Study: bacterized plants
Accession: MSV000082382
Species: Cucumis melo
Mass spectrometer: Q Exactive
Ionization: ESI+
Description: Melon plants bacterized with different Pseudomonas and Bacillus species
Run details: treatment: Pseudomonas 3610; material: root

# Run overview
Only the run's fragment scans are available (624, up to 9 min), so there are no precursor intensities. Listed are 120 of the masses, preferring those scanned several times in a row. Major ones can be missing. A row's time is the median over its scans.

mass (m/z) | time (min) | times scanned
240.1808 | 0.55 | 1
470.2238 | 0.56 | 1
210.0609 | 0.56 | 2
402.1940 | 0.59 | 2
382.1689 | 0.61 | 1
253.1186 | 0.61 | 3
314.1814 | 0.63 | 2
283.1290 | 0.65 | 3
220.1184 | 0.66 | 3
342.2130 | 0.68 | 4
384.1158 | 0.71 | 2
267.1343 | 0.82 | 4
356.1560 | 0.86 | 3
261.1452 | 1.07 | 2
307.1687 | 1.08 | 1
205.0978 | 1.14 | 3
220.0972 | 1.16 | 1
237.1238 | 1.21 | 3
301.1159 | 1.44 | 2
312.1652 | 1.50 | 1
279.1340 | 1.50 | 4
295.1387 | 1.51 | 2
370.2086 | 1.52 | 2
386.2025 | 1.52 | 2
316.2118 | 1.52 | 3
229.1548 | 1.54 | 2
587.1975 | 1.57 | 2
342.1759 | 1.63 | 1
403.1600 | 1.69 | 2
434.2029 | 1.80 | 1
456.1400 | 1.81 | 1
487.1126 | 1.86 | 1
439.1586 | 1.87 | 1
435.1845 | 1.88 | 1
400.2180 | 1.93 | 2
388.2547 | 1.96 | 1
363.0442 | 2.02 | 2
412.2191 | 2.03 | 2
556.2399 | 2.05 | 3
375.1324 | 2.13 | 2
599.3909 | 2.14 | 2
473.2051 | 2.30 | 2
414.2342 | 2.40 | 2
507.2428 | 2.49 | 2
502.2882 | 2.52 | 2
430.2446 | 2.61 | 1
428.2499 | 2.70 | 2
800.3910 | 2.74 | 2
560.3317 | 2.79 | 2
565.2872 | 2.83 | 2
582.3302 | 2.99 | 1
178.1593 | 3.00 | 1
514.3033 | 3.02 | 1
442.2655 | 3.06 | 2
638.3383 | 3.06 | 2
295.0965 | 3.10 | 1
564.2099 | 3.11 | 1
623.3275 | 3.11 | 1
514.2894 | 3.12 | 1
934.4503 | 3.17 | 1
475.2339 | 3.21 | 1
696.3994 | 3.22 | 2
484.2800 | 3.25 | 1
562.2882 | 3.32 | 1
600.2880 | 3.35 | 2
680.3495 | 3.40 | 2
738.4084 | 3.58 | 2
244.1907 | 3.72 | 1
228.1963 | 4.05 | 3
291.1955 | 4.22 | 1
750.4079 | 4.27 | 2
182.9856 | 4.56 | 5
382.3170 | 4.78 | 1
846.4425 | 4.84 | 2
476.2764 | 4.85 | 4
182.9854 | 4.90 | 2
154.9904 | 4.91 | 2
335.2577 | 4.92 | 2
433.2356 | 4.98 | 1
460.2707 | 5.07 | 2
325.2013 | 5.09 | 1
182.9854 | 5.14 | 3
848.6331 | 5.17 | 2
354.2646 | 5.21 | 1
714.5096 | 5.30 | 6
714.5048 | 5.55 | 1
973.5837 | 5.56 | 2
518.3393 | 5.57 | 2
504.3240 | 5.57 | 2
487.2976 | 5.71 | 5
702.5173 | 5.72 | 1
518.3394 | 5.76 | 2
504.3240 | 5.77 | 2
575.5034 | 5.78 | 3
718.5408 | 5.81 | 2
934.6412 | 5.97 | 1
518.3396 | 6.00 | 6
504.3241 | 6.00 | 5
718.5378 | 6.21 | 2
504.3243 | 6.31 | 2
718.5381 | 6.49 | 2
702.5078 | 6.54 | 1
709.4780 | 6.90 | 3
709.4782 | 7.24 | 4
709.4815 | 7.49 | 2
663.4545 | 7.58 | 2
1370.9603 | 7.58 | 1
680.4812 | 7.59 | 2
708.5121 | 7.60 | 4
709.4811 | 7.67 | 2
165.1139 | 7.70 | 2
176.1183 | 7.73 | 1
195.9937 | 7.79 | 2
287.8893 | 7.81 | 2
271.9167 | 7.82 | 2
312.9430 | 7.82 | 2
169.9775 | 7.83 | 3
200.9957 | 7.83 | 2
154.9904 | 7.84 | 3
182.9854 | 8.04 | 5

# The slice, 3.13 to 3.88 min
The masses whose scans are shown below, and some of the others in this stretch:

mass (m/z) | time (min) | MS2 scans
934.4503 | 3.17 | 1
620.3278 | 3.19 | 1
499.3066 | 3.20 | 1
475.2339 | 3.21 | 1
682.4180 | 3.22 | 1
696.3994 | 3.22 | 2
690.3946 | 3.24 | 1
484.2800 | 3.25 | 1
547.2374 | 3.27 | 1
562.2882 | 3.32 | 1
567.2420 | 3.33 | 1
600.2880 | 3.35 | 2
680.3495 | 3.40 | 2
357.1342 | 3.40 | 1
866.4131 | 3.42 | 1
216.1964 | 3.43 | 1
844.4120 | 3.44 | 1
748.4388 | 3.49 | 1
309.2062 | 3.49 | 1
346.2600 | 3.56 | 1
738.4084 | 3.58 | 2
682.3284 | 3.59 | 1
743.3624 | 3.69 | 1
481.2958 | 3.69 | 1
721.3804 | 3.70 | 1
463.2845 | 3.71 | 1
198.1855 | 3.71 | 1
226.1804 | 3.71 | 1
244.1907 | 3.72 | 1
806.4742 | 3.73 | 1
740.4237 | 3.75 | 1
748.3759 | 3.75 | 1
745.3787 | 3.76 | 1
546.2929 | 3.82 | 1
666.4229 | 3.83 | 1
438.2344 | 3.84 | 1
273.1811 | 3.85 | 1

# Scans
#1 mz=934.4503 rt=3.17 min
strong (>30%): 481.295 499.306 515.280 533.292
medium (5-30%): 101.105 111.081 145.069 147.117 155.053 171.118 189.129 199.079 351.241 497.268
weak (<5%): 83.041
Small ions: 147.117 C11H15+, 111.081 C7H11O+. No confident formula. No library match.

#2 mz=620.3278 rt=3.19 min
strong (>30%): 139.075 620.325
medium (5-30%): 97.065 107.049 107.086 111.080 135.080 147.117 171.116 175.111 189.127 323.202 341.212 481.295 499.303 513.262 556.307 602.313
Small ions: 147.117 C11H15+, 107.086 C8H11+, 97.065 C6H9O+. No confident formula. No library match.

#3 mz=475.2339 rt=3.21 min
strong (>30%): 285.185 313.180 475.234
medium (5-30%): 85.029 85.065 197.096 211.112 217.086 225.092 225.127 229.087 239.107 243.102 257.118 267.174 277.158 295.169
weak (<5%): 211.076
Ion formula C26H35O8+; adduct and structure open. (p = 0.92).
Assigned peaks:
- m/z 475.234 C26H35O8+ (precursor)
- m/z 313.180 C20H25O3+
- m/z 295.169 C20H23O2+
- m/z 285.185 C19H25O2+
- m/z 277.158 C20H21O+
- m/z 267.174 C19H23O+
- m/z 257.118 C16H17O3+
- m/z 243.102 C15H15O3+
- m/z 239.107 C16H15O2+
- m/z 229.087 C14H13O3+
- m/z 225.127 C16H17O+
- m/z 225.092 C15H13O2+
- m/z 217.086 C13H13O3+
- m/z 211.112 C15H15O+
- m/z 211.076 C14H11O2+
- m/z 197.096 C14H13O+
- m/z 85.065 C5H9O+
- m/z 85.029 C4H5O2+

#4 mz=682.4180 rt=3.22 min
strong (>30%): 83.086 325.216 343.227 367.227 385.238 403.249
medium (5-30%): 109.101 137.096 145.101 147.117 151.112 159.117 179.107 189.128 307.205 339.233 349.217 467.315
C36H60NO11+; most likely C36H56O11 as [M+NH4]+. No structure assigned. (p = 0.99). Class: Steroids and steroid derivatives.
Assigned peaks:
- m/z 403.249 C24H35O5+
- m/z 385.238 C24H33O4+
- m/z 367.227 C24H31O3+
- m/z 349.217 C24H29O2+
- m/z 343.227 C22H31O3+
- m/z 339.233 C23H31O2+
- m/z 325.216 C22H29O2+
- m/z 307.205 C22H27O+
- m/z 189.128 C13H17O+
- m/z 179.107 C11H15O2+
- m/z 159.117 C12H15+
- m/z 151.112 C10H15O+
- m/z 147.117 C11H15+
- m/z 145.101 C11H13+
- m/z 137.096 C9H13O+
- m/z 109.101 C8H13+
- m/z 83.086 C6H11+

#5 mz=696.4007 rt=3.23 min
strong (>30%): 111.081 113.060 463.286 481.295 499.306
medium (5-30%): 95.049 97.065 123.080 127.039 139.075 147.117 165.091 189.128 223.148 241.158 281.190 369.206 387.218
Ion formula C36H58NO12+; adduct and structure open. (p = 1.00). Class: Steroids and steroid derivatives.
Assigned peaks:
- m/z 499.306 C30H43O6+
- m/z 387.218 C23H31O5+
- m/z 369.206 C23H29O4+
- m/z 281.190 C20H25O+
- m/z 241.158 C17H21O+
- m/z 223.148 C17H19+
- m/z 189.128 C13H17O+
- m/z 165.091 C10H13O2+
- m/z 147.117 C11H15+
- m/z 139.075 C8H11O2+
- m/z 127.039 C6H7O3+
- m/z 123.080 C8H11O+
- m/z 113.060 C6H9O2+
- m/z 111.081 C7H11O+
- m/z 97.065 C6H9O+
- m/z 95.049 C6H7O+

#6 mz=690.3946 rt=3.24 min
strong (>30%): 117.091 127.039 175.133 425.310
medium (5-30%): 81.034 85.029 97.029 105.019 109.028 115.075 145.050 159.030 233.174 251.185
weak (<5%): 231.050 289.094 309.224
Small ions: 127.039 C6H7O3+, 117.091 C6H13O2+, 109.028 C6H5O2+, 105.019 C3H5O4+, 97.029 C5H5O2+, 85.029 C4H5O2+, 81.034 C5H5O+. No confident formula. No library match.

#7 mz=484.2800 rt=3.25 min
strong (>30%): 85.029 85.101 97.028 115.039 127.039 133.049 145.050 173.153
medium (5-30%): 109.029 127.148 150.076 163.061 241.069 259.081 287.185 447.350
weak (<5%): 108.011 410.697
Small ions: 127.148 C9H19+, 127.039 C6H7O3+, 115.039 C5H7O3+, 109.029 C6H5O2+, 97.028 C5H5O2+, 85.101 C6H13+, 85.029 C4H5O2+. No confident formula. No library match.

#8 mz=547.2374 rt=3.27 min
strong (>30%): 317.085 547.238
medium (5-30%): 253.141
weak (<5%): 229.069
Best ion formula, uncertain: C23H40NaO13+. (p = 0.51).
Assigned peaks:
- m/z 547.238 C23H40NaO13+ (precursor)
- m/z 317.085 C11H18NaO9+
- m/z 253.141 C12H22NaO4+
- m/z 229.069 C8H14NaO6+

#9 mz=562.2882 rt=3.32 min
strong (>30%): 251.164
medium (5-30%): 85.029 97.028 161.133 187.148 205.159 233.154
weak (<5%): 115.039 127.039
C26H44NO12+; most likely C26H40O12 as [M+NH4]+. No structure assigned. (p = 0.77).
Assigned peaks:
- m/z 251.164 C15H23O3+
- m/z 233.154 C15H21O2+
- m/z 205.159 C14H21O+
- m/z 187.148 C14H19+
- m/z 161.133 C12H17+
- m/z 97.028 C5H5O2+
- m/z 85.029 C4H5O2+

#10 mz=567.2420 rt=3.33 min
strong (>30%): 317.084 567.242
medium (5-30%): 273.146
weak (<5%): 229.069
Elutes with scan 9, and together they fit one molecule, C26H40O12, as [M+NH4]+ there and [M+Na]+ here. The ion is then C26H40NaO12+.
Assigned peaks:
- m/z 567.242 C26H40NaO12+ (precursor)
- m/z 317.084 C11H18NaO9+
- m/z 273.146 C15H22NaO3+
- m/z 229.069 C8H14NaO6+

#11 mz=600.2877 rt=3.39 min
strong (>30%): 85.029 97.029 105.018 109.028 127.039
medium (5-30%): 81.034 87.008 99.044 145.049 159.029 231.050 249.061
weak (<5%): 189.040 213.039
C25H46NO15+; most likely C25H42O15 as [M+NH4]+. No structure assigned. (p = 0.99).
Assigned peaks:
- m/z 249.061 C9H13O8+
- m/z 231.050 C9H11O7+
- m/z 159.029 C6H7O5+
- m/z 145.049 C6H9O4+
- m/z 127.039 C6H7O3+
- m/z 109.028 C6H5O2+
- m/z 105.018 C3H5O4+
- m/z 99.044 C5H7O2+
- m/z 97.029 C5H5O2+
- m/z 87.008 C3H3O3+
- m/z 85.029 C4H5O2+
- m/z 81.034 C5H5O+

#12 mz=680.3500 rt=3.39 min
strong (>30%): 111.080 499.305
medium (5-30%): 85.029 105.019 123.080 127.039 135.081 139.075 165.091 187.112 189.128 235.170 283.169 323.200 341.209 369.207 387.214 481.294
Small ions: 135.081 C9H11O+, 123.080 C8H11O+, 111.080 C7H11O+, 105.019 C3H5O4+, 85.029 C4H5O2+. No confident formula. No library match.

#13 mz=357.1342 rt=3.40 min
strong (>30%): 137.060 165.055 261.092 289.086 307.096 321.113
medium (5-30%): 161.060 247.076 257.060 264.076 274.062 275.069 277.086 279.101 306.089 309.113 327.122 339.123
C20H21O6+; most likely C20H20O6 as [M+H]+. No structure assigned. (p = 0.79).
Assigned peaks:
- m/z 339.123 C20H19O5+ (loss of H2O)
- m/z 327.122 C19H19O5+ (loss of CH2O)
- m/z 321.113 C20H17O4+ (loss of 2 H2O)
- m/z 309.113 C19H17O4+ (loss of CH4O2)
- m/z 307.096 C19H15O4+
- m/z 306.089 C19H14O4+•
- m/z 289.086 C19H13O3+
- m/z 279.101 C18H15O3+ (loss of C2H6O3)
- m/z 277.086 C18H13O3+
- m/z 261.092 C18H13O2+
- m/z 247.076 C17H11O2+
- m/z 165.055 C9H9O3+
- m/z 161.060 C10H9O2+
- m/z 137.060 C8H9O2+
Possible structures for C20H20O6 [M+H]+ (probability):
- Balanophonin, COc1cc(C2Oc3c(OC)cc(C=CC=O)cc3C2CO)ccc1O (0.43)
- COc1cc2c(cc1O)-c1c(OC)cc(C=CC=O)cc1C(CO)C2O (0.04)
- other (0.53)

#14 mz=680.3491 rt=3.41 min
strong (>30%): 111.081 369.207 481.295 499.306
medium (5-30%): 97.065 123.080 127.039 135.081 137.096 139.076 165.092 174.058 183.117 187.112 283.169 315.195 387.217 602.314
Small ions: 137.096 C9H13O+, 135.081 C9H11O+, 127.039 C6H7O3+, 123.080 C8H11O+, 111.081 C7H11O+, 97.065 C6H9O+. No confident formula. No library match.

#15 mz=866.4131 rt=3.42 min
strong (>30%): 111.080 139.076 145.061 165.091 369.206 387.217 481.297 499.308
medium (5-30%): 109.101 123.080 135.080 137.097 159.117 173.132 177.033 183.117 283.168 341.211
Best ion formula, uncertain: C42H64N3O14S+. (p = 0.61).
Assigned peaks:
- m/z 283.168 C11H27N2O4S+
- m/z 183.117 C14H15+
- m/z 173.132 C13H17+
- m/z 165.091 C10H13O2+
- m/z 159.117 C12H15+
- m/z 145.061 C5H9N2O3+
- m/z 139.076 C8H11O2+
- m/z 137.097 C9H13O+
- m/z 135.080 C9H11O+
- m/z 123.080 C8H11O+
- m/z 111.080 C7H11O+
- m/z 109.101 C8H13+
Possible structures for C42H63N3O14S [M+H]+ (probability):
- CC(=O)OC(C)(C)C(CC(=O)C(C)(O)C1C(O)CC2(C)C3CC=C4C(CC(O)C(=O)C4(C)C)C3(C)C(=O)CC12C)SCC(NC(=O)CCC(N)C(=O)O)C(=O)NCC(=O)O (in silico) (0.15)
- other (0.85)

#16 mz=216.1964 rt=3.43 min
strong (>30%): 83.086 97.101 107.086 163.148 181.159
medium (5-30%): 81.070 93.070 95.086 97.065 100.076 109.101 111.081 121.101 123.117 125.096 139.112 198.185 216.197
Ion formula C12H26NO2+; adduct and structure open. (p = 1.00).
Assigned peaks:
- m/z 216.197 C12H26NO2+ (precursor)
- m/z 198.185 C12H24NO+ (loss of H2O)
- m/z 181.159 C12H21O+ (loss of H2O + NH3)
- m/z 163.148 C12H19+ (loss of 2 H2O + NH3)
- m/z 139.112 C9H15O+
- m/z 123.117 C9H15+
- m/z 121.101 C9H13+
- m/z 111.081 C7H11O+
- m/z 109.101 C8H13+
- m/z 107.086 C8H11+
- m/z 100.076 C5H10NO+
- m/z 97.101 C7H13+
- m/z 97.065 C6H9O+
- m/z 95.086 C7H11+
- m/z 93.070 C7H9+
- m/z 83.086 C6H11+
- m/z 81.070 C6H9+

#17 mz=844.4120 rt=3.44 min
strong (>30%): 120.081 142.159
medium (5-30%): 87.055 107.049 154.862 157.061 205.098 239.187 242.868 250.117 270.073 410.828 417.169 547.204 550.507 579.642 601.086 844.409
Small ions: 157.061 C6H9N2O3+, 142.159 C9H20N+, 120.081 C8H10N+, 87.055 C3H7N2O+. Commonly read as 120.081 (phenylalanine immonium), though other structures fit. No confident formula. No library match.

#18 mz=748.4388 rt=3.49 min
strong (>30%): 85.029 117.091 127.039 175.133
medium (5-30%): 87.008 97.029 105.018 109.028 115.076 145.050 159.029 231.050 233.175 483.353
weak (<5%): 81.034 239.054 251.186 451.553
Small ions: 127.039 C6H7O3+, 117.091 C6H13O2+, 115.076 C6H11O2+, 109.028 C6H5O2+, 105.018 C3H5O4+, 97.029 C5H5O2+, 87.008 C3H3O3+, 85.029 C4H5O2+. Tentative formulas, best first: C37H67NO12P+, score 0.15. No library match.

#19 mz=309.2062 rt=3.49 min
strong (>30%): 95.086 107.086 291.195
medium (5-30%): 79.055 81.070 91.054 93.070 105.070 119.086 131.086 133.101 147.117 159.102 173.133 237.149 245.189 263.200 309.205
Ion formula C18H29O4+; adduct and structure open. (p = 0.98).
Assigned peaks:
- m/z 309.205 C18H29O4+ (precursor)
- m/z 291.195 C18H27O3+ (loss of H2O)
- m/z 263.200 C17H27O2+ (loss of CH2O2)
- m/z 245.189 C17H25O+ (loss of CH2O2 + H2O)
- m/z 237.149 C14H21O3+ (loss of C4H8O)
- m/z 173.133 C13H17+
- m/z 159.102 C8H15O3+
- m/z 147.117 C11H15+
- m/z 133.101 C10H13+
- m/z 131.086 C10H11+
- m/z 119.086 C9H11+
- m/z 107.086 C8H11+
- m/z 105.070 C8H9+
- m/z 95.086 C7H11+
- m/z 93.070 C7H9+
- m/z 91.054 C7H7+
- m/z 81.070 C6H9+
- m/z 79.055 C6H7+

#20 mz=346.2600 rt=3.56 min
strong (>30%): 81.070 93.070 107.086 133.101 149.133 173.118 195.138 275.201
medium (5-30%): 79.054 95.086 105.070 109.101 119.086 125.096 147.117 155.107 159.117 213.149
C18H36NO5+; most likely C18H32O5 as [M+NH4]+. No structure assigned. (p = 0.98). Class: Fatty Acyls.
Assigned peaks:
- m/z 275.201 C18H27O2+
- m/z 213.149 C12H21O3+
- m/z 173.118 C9H17O3+
- m/z 159.117 C12H15+
- m/z 155.107 C9H15O2+
- m/z 149.133 C11H17+
- m/z 147.117 C11H15+
- m/z 133.101 C10H13+
- m/z 125.096 C8H13O+
- m/z 119.086 C9H11+
- m/z 109.101 C8H13+
- m/z 107.086 C8H11+
- m/z 105.070 C8H9+
- m/z 95.086 C7H11+
- m/z 93.070 C7H9+
- m/z 81.070 C6H9+
- m/z 79.054 C6H7+

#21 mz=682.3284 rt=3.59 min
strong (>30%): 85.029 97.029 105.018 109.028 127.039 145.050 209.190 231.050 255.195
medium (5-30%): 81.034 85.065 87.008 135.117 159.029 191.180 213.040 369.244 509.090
Best ion formula, uncertain: C30H52NO16+. (p = 0.66).
Assigned peaks:
- m/z 369.244 C24H33O3+
- m/z 255.195 C15H27O3+
- m/z 231.050 C9H11O7+
- m/z 213.040 C9H9O6+
- m/z 209.190 C14H25O+
- m/z 191.180 C14H23+
- m/z 159.029 C6H7O5+
- m/z 145.050 C6H9O4+
- m/z 135.117 C10H15+
- m/z 127.039 C6H7O3+
- m/z 109.028 C6H5O2+
- m/z 105.018 C3H5O4+
- m/z 97.029 C5H5O2+
- m/z 87.008 C3H3O3+
- m/z 85.065 C5H9O+
- m/z 85.029 C4H5O2+
- m/z 81.034 C5H5O+

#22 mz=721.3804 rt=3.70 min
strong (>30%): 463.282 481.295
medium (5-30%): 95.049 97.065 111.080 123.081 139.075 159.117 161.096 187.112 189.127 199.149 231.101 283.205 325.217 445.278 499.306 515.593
Cucurbitacin B 2-O-beta-D-glucoside, CC(=O)OC(C)(C)C=CC(=O)C(C)(O)C1C(O)CC2(C)C3CC=C4C(CC(OC5OC(CO)C(O)C(O)C5O)C(=O)C4(C)C)C3(C)C(=O)CC12C or a close isomer (C38H56O13, [M+H]+). (p = 0.92). Class: Steroids and steroid derivatives.
Assigned peaks:
- m/z 499.306 C30H43O6+
- m/z 481.295 C30H41O5+
- m/z 445.278 C23H41O8+
- m/z 325.217 C22H29O2+
- m/z 283.205 C20H27O+
- m/z 231.101 C14H15O3+
- m/z 199.149 C15H19+
- m/z 189.127 C13H17O+
- m/z 187.112 C13H15O+
- m/z 161.096 C11H13O+
- m/z 159.117 C12H15+
- m/z 139.075 C8H11O2+
- m/z 123.081 C8H11O+
- m/z 111.080 C7H11O+
- m/z 97.065 C6H9O+
- m/z 95.049 C6H7O+
Possible structures for C38H56O13 [M+H]+ (probability):
- Cucurbitacin B 2-O-beta-D-glucoside, CC(=O)OC(C)(C)C=CC(=O)C(C)(O)C1C(O)CC2(C)C3CC=C4C(CC(OC5OC(CO)C(O)C(O)C5O)C(=O)C4(C)C)C3(C)C(=O)CC12C (0.42)
- CC(=O)OC(C)(C)C=CC(=O)C(C)(O)C1C(OC2OC(CO)C(O)C(O)C2O)CC2(C)C3CC=C4C(CC(O)C(=O)C4(C)C)C3(C)C(=O)CC12C (0.04)
- other (0.54)

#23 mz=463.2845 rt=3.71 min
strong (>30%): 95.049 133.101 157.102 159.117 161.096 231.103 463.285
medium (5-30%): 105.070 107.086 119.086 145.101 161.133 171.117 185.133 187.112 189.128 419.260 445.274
Ion formula C30H39O4+; adduct and structure open. (p = 0.90).
Assigned peaks:
- m/z 463.285 C30H39O4+ (precursor)
- m/z 445.274 C30H37O3+ (loss of H2O)
- m/z 419.260 C28H35O3+ (loss of C2H4O)
- m/z 231.103 C14H15O3+
- m/z 189.128 C13H17O+
- m/z 187.112 C13H15O+
- m/z 185.133 C14H17+
- m/z 171.117 C13H15+
- m/z 161.133 C12H17+
- m/z 161.096 C11H13O+
- m/z 159.117 C12H15+
- m/z 157.102 C12H13+
- m/z 145.101 C11H13+
- m/z 133.101 C10H13+
- m/z 119.086 C9H11+
- m/z 107.086 C8H11+
- m/z 105.070 C8H9+
- m/z 95.049 C6H7O+

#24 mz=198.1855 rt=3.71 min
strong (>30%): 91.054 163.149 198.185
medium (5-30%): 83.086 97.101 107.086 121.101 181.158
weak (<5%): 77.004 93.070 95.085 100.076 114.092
Ion formula C12H24NO+; adduct and structure open. (p = 0.99).
Assigned peaks:
- m/z 198.185 C12H24NO+ (precursor)
- m/z 181.158 C12H21O+ (loss of NH3)
- m/z 163.149 C12H19+ (loss of H2O + NH3)
- m/z 121.101 C9H13+
- m/z 114.092 C6H12NO+ (loss of C6H12)
- m/z 107.086 C8H11+
- m/z 100.076 C5H10NO+ (loss of C7H14)
- m/z 97.101 C7H13+
- m/z 95.085 C7H11+
- m/z 93.070 C7H9+
- m/z 91.054 C7H7+
- m/z 83.086 C6H11+

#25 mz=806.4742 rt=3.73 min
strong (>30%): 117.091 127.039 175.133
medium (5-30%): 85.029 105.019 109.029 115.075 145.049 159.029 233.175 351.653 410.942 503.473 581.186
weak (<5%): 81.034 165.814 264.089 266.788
Small ions: 117.091 C6H13O2+, 109.029 C6H5O2+, 105.019 C3H5O4+, 85.029 C4H5O2+. No confident formula. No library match.

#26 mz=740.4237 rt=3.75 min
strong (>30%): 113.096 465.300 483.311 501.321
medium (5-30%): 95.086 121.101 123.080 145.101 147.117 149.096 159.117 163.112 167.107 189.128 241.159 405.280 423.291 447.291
C38H62NO13+; most likely C38H58O13 as [M+NH4]+. No structure assigned. (p = 0.99). Class: Steroids and steroid derivatives.
Assigned peaks:
- m/z 501.321 C30H45O6+
- m/z 483.311 C30H43O5+
- m/z 423.291 C28H39O3+
- m/z 405.280 C28H37O2+
- m/z 241.159 C17H21O+
- m/z 189.128 C13H17O+
- m/z 167.107 C10H15O2+
- m/z 163.112 C11H15O+
- m/z 159.117 C12H15+
- m/z 149.096 C10H13O+
- m/z 147.117 C11H15+
- m/z 145.101 C11H13+
- m/z 123.080 C8H11O+
- m/z 121.101 C9H13+
- m/z 113.096 C7H13O+
- m/z 95.086 C7H11+
Possible structures for C38H58O13 [M+NH4]+ (probability):
- Arvenin II, CC(=O)OC(C)(C)CCC(=O)C(C)(O)C1C(O)CC2(C)C3CC=C4C(CC(OC5OC(CO)C(O)C(O)C5O)C(=O)C4(C)C)C3(C)C(=O)CC12C (0.26)
- other (0.74)

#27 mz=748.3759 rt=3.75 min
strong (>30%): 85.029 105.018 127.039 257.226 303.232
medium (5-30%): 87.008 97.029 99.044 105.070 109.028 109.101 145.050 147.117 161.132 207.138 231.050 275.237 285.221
C35H58NO16+; most likely C35H54O16 as [M+NH4]+. No structure assigned. (p = 0.99).
Assigned peaks:
- m/z 303.232 C20H31O2+
- m/z 285.221 C20H29O+
- m/z 275.237 C19H31O+
- m/z 257.226 C19H29+
- m/z 231.050 C9H11O7+
- m/z 207.138 C13H19O2+
- m/z 161.132 C12H17+
- m/z 147.117 C11H15+
- m/z 145.050 C6H9O4+
- m/z 127.039 C6H7O3+
- m/z 109.101 C8H13+
- m/z 109.028 C6H5O2+
- m/z 105.070 C8H9+
- m/z 105.018 C3H5O4+
- m/z 99.044 C5H7O2+
- m/z 97.029 C5H5O2+
- m/z 87.008 C3H3O3+
- m/z 85.029 C4H5O2+

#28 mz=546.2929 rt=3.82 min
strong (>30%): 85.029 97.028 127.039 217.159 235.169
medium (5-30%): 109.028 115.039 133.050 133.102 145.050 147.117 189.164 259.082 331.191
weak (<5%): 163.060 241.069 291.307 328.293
C26H44NO11+; most likely C26H40O11 as [M+NH4]+. No structure assigned. (p = 0.77). Class: Prenol lipids.
Assigned peaks:
- m/z 259.082 C11H15O7+
- m/z 235.169 C15H23O2+
- m/z 217.159 C15H21O+
- m/z 189.164 C14H21+
- m/z 163.060 C6H11O5+
- m/z 147.117 C11H15+
- m/z 145.050 C6H9O4+
- m/z 133.102 C10H13+
- m/z 133.050 C5H9O4+
- m/z 127.039 C6H7O3+
- m/z 115.039 C5H7O3+
- m/z 109.028 C6H5O2+
- m/z 97.028 C5H5O2+
- m/z 85.029 C4H5O2+

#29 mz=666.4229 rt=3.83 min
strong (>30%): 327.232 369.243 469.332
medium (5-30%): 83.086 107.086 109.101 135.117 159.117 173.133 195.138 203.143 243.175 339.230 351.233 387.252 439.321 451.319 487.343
C36H60NO10+; most likely C36H56O10 as [M+NH4]+. No structure assigned. (p = 0.92).
Assigned peaks:
- m/z 487.343 C30H47O5+
- m/z 469.332 C30H45O4+
- m/z 439.321 C29H43O3+
- m/z 387.252 C24H35O4+
- m/z 369.243 C24H33O3+
- m/z 351.233 C24H31O2+
- m/z 327.232 C22H31O2+
- m/z 243.175 C17H23O+
- m/z 203.143 C14H19O+
- m/z 195.138 C12H19O2+
- m/z 173.133 C13H17+
- m/z 159.117 C12H15+
- m/z 135.117 C10H15+
- m/z 109.101 C8H13+
- m/z 107.086 C8H11+
- m/z 83.086 C6H11+

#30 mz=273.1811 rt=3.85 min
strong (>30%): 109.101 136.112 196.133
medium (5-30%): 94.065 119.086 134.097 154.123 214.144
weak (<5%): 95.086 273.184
C13H25N2O4+; most likely C13H21NO4 as [M+NH4]+. No structure assigned. (p = 0.97).
Assigned peaks:
- m/z 273.184 C13H25N2O4+ (precursor)
- m/z 214.144 C11H20NO3+ (loss of C2H5NO)
- m/z 196.133 C11H18NO2+ (loss of C2H7NO2)
- m/z 154.123 C9H16NO+
- m/z 136.112 C9H14N+
- m/z 134.097 C9H12N+
- m/z 119.086 C9H11+
- m/z 109.101 C8H13+
- m/z 95.086 C7H11+
- m/z 94.065 C6H8N+

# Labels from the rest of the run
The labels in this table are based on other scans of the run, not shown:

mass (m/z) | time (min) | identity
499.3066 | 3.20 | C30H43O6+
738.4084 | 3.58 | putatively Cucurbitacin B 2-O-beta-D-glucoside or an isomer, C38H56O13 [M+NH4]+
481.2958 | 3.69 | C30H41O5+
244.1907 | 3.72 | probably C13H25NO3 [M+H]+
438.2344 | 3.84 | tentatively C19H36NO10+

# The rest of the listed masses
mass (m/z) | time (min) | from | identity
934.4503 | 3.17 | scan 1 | unlabelled
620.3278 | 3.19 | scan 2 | unlabelled
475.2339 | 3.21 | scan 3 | C26H35O8+
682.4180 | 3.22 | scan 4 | probably C36H56O11 [M+NH4]+
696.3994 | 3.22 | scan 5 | C36H58NO12+
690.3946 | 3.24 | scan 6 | unlabelled
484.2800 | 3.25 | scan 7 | unlabelled
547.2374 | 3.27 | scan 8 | tentatively C23H40NaO13+
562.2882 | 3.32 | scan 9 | probably C26H40O12 [M+NH4]+
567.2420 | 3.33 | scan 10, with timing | probably [M+Na]+ of the molecule that gives 562.2882 (C26H40O12)
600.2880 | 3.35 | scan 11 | probably C25H42O15 [M+NH4]+
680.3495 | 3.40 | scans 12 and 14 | unlabelled
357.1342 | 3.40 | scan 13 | probably C20H20O6 [M+H]+
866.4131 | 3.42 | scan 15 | tentatively C42H64N3O14S+
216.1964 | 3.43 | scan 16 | C12H26NO2+
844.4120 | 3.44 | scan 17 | unlabelled
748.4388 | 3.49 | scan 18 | unlabelled
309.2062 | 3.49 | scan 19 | C18H29O4+
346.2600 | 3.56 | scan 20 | probably C18H32O5 [M+NH4]+
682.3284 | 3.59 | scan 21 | tentatively C30H52NO16+
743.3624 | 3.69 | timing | probably [M+Na]+ of the molecule that gives 721.3804 (Cucurbitacin B 2-O-beta-D-glucoside or an isomer)
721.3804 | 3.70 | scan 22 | Cucurbitacin B 2-O-beta-D-glucoside or an isomer, C38H56O13 [M+H]+
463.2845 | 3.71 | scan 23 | C30H39O4+
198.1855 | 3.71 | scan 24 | C12H24NO+
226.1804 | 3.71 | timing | probably [M+H-H2O]+ of the molecule that gives 244.1907 (C13H25NO3)
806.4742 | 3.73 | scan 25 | unlabelled
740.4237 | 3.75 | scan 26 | probably C38H58O13 [M+NH4]+
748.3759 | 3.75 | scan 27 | probably C35H54O16 [M+NH4]+
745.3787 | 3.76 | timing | probably [M+Na]+ of the molecule that gives 740.4237 (C38H58O13)
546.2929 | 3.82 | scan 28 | probably C26H40O11 [M+NH4]+
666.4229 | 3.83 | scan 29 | probably C36H56O10 [M+NH4]+
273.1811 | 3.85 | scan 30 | probably C13H21NO4 [M+NH4]+

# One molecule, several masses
- At 3.32 min, 2 masses probably come from one molecule, C26H40O12: 562.2882 [M+NH4]+ and 567.2420 [M+Na]+.
- At 3.70 min, 2 masses probably come from one molecule, Cucurbitacin B 2-O-beta-D-glucoside or an isomer (C38H56O13): 721.3804 [M+H]+ and 743.3624 [M+Na]+.
- At 3.72 min, 2 masses probably come from one molecule, C13H25NO3: 244.1907 [M+H]+ and 226.1804 [M+H-H2O]+.
- At 3.75 min, 2 masses probably come from one molecule, C38H58O13: 740.4237 [M+NH4]+ and 745.3787 [M+Na]+.